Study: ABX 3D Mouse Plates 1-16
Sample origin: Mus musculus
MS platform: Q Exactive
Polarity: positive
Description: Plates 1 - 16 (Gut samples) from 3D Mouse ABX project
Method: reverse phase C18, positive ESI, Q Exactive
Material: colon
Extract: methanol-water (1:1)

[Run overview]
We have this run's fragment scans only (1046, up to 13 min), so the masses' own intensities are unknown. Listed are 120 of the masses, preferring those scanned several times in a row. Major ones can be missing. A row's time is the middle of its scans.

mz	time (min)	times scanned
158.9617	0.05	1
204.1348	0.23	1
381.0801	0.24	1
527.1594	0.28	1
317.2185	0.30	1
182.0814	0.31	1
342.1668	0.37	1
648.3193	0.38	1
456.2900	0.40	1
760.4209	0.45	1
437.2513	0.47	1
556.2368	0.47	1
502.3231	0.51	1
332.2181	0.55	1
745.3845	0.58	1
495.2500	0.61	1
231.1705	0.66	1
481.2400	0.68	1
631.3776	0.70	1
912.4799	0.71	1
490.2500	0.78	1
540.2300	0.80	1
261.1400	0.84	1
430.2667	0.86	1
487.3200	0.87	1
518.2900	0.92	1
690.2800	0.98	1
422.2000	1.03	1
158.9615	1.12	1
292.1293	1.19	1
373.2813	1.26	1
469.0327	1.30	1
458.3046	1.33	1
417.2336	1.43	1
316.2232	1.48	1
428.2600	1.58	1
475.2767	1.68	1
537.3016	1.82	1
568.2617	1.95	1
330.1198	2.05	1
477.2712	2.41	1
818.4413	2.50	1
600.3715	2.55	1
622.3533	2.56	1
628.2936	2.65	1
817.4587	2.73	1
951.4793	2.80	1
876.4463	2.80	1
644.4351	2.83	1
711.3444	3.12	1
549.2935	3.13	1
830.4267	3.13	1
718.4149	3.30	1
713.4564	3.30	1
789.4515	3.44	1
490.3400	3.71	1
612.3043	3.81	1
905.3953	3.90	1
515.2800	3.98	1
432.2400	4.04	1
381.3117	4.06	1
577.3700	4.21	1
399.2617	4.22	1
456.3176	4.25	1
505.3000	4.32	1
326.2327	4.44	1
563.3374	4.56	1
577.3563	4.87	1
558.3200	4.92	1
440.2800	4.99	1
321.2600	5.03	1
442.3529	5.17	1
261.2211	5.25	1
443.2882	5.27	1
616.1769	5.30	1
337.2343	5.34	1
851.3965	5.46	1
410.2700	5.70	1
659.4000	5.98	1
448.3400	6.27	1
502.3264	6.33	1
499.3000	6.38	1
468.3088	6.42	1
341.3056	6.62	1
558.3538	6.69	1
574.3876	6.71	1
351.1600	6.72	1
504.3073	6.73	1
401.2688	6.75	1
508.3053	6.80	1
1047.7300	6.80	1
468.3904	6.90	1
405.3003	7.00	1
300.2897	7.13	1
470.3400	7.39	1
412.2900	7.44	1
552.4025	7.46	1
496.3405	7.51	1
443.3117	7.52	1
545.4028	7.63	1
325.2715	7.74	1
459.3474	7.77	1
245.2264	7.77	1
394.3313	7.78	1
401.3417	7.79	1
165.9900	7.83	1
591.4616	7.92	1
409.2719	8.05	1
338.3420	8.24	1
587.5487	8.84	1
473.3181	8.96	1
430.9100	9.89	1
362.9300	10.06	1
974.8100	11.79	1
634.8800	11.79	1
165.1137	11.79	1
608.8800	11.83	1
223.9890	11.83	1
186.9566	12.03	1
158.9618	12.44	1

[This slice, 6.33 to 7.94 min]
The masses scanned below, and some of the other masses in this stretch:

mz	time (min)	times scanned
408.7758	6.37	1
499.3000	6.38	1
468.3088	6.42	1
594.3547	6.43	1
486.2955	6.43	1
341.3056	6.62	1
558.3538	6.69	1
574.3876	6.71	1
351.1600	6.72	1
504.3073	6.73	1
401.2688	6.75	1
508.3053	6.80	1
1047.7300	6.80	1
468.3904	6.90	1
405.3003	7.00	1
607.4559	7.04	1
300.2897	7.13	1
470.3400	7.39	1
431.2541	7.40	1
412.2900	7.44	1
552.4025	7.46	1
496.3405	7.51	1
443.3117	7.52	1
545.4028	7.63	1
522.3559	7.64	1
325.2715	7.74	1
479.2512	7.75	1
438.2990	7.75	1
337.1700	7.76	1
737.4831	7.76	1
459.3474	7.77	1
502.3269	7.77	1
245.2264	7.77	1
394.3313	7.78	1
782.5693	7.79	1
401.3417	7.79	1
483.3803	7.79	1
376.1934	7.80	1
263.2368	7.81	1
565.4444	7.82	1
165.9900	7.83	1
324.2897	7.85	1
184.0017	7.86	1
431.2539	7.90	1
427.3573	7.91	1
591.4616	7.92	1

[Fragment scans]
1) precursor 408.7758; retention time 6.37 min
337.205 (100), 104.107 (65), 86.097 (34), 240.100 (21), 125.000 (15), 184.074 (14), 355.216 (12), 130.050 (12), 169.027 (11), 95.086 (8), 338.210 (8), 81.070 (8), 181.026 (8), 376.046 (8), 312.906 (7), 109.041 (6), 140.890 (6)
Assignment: Small ions: 130.050 C5H8NO3+, 104.107 C5H14NO+, 95.086 C7H11+, 86.097 C5H12N+, 81.070 C6H9+.

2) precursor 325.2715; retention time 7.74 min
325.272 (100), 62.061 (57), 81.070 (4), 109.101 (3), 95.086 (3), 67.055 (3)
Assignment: Small ions: 109.101 C8H13+, 95.086 C7H11+, 81.070 C6H9+, 67.055 C5H7+, 62.061 C2H8NO+.

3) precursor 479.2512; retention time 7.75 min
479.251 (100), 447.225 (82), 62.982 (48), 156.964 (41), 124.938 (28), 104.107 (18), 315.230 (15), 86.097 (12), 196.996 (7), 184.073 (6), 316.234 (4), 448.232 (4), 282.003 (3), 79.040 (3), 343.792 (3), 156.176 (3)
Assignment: Losses from the precursor: CH4O to 447.225. Small ions: 104.107 C5H14NO+, 86.097 C5H12N+.

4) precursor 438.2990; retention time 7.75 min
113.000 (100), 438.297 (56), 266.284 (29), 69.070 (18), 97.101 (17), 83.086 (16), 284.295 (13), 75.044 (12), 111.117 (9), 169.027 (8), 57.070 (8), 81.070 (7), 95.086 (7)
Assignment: Tentatively the lipid LPE O-16:1 (C21H44NO6P, [M+H]+). This scan alone may not settle the call. Confidence 0.53.
Assigned peaks: 57.070 C4H9+; 69.070 C5H9+; 75.044 C3H7O2+; 81.070 C6H9+; 83.086 C6H11+; 95.086 C7H11+; 97.101 C7H13+; 111.117 C8H15+; 113.000 CH6O4P+; 169.027 C4H10O5P+; 266.284 C18H36N+; 284.295 C18H38NO+; 438.297 precursor

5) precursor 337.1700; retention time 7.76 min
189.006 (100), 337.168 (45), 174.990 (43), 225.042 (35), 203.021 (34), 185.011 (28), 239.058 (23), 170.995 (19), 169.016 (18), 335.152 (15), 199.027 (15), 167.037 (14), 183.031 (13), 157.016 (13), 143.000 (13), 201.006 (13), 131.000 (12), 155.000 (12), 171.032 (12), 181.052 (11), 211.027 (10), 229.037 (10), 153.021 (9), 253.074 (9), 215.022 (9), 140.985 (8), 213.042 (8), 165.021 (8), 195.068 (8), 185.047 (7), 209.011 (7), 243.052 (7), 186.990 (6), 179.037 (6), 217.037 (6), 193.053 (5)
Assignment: Reads as nickel adduct ion (NiC15H35O2S+). Confidence 0.66.

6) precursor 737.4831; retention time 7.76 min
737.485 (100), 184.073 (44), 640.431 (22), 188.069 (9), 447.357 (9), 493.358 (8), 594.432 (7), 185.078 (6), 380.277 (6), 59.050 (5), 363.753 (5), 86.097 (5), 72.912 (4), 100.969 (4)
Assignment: Small ions: 86.097 C5H12N+, 59.050 C3H7O+.

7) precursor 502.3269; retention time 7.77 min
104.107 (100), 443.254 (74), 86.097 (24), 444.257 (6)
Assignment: C24H50NNaO6P+; most likely C24H50NO6P as [M+Na]+. No structure assigned. Confidence 1.00. Likely class: Glycerophospholipids.
Assigned peaks: 86.097 C5H12N+; 104.107 C5H14NO+; 443.254 C21H41NaO6P+ loss of C3H9N

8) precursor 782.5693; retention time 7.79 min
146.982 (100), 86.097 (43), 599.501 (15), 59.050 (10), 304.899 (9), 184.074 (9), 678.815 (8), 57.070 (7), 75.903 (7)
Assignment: Likely the lipid PC 34:1 (C42H82NO8P, [M+Na]+). Confidence 0.77.
Assigned peaks: 57.070 C4H9+; 59.050 C3H7O+; 86.097 C5H12N+; 146.982 C2H5NaO4P+; 599.501 C37H68NaO4+

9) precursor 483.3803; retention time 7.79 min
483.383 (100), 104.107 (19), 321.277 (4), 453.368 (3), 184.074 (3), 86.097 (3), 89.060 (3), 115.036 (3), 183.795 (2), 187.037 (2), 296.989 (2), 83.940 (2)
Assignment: Small ions: 104.107 C5H14NO+, 89.060 C4H9O2+, 86.097 C5H12N+.

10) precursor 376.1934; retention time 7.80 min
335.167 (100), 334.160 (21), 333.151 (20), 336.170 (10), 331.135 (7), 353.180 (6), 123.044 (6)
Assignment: Ranked ion formulas (unconfirmed): C21H30NO3S+, score 0.42.

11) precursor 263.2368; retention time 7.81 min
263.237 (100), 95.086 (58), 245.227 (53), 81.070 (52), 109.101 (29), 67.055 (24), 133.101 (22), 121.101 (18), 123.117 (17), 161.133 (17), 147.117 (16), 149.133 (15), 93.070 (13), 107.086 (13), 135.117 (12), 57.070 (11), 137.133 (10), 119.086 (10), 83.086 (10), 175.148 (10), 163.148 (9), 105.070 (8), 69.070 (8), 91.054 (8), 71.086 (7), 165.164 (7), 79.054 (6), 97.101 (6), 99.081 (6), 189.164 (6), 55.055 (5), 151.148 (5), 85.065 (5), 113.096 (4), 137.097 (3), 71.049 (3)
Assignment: Composition C18H31O+; not identified further. Confidence 1.00. Likely class: Fatty Acyls.
Assigned peaks: 55.055 C4H7+; 57.070 C4H9+; 67.055 C5H7+; 69.070 C5H9+; 71.049 C4H7O+; 71.086 C5H11+; 79.054 C6H7+; 81.070 C6H9+; 83.086 C6H11+; 85.065 C5H9O+; 91.054 C7H7+; 93.070 C7H9+; 95.086 C7H11+; 97.101 C7H13+; 99.081 C6H11O+; 105.070 C8H9+; 107.086 C8H11+; 109.101 C8H13+; 113.096 C7H13O+; 119.086 C9H11+; 121.101 C9H13+; 123.117 C9H15+; 133.101 C10H13+; 135.117 C10H15+; 137.097 C9H13O+; 137.133 C10H17+; 147.117 C11H15+; 149.133 C11H17+; 151.148 C11H19+; 161.133 C12H17+; 163.148 C12H19+; 165.164 C12H21+ loss of C6H10O; 175.148 C13H19+ loss of C5H12O; 189.164 C14H21+ loss of C4H10O; 245.227 C18H29+ loss of H2O; 263.237 precursor

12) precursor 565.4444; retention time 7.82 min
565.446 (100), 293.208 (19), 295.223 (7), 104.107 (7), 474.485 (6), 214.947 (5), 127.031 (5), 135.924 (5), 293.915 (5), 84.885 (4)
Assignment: Ion formula probably C32H62NaO6+. This scan alone may not settle the call.

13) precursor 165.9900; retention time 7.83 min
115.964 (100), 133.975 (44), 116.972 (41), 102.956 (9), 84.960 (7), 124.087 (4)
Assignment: Likely inorganic or metal-containing ion. Confidence 0.80.

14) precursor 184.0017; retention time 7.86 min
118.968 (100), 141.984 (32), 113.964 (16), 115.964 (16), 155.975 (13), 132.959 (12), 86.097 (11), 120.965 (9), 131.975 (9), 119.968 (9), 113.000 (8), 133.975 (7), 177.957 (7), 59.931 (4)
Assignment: Likely inorganic or metal-containing ion. Confidence 0.80.

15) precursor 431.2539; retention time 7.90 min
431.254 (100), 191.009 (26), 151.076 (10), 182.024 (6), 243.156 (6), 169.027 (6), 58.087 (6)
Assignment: C20H41NaO6P+; most likely C20H41O6P as [M+Na]+. No structure assigned. This scan alone may not settle the call. Confidence 0.74.
Assigned peaks: 151.076 C9H11O2+; 191.009 C4H9NaO5P+; 431.254 precursor
Candidates for C20H41O6P [M+Na]+, with the chance of each: CCCCCCCCCCCCCCCC1OCC(COP(=O)(O)OC)O1 (in silico) (0.10); not listed (0.90)

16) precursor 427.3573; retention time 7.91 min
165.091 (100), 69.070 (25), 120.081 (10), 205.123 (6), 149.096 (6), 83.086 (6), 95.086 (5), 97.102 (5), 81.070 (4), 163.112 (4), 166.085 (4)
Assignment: Ranked ion formulas (unconfirmed): C29H47O2+, score 0.79. Under C29H47O2+: peaks explained: 205.123 C13H17O2+, 165.091 C10H13O2+, 163.112 C11H15O+, 149.096 C10H13O+, 97.102 C7H13+, 95.086 C7H11+, 83.086 C6H11+, 81.070 C6H9+, 69.070 C5H9+.

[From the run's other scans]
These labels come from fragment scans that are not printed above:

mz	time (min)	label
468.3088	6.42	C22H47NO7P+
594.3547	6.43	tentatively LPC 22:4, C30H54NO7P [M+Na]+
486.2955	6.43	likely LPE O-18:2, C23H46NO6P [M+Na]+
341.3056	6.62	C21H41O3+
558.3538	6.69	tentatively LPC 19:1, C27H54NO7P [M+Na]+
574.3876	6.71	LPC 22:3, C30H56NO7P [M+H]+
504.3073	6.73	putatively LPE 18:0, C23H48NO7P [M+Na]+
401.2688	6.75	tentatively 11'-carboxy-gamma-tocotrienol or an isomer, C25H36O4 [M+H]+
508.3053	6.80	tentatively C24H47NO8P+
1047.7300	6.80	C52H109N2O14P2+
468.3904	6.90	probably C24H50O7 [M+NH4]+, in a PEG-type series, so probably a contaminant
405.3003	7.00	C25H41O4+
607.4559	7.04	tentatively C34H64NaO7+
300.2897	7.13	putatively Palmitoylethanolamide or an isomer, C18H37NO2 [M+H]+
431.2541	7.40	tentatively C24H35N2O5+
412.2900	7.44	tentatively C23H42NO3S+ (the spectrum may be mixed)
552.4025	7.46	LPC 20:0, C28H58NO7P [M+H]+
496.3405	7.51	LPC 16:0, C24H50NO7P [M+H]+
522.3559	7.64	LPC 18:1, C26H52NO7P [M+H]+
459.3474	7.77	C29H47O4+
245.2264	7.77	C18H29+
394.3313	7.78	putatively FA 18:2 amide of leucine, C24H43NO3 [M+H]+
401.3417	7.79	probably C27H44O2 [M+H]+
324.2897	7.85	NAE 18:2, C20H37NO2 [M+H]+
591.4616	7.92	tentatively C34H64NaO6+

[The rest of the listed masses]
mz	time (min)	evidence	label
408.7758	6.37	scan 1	no label
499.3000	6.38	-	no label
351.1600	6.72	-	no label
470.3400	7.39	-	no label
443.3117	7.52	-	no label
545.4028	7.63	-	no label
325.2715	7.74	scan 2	no label
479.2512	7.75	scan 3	no label
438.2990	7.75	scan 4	tentatively LPE O-16:1, C21H44NO6P [M+H]+
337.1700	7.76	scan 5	probably a nickel adduct ion
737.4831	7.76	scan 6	no label
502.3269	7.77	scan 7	probably C24H50NO6P [M+Na]+
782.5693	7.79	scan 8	likely PC 34:1, C42H82NO8P [M+Na]+
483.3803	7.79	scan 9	no label
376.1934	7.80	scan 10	no label
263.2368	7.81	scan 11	C18H31O+
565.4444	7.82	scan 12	tentatively C32H62NaO6+
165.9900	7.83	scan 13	probably an inorganic or metal-containing ion
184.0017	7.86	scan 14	probably an inorganic or metal-containing ion
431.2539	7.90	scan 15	probably C20H41O6P [M+Na]+
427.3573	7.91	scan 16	no label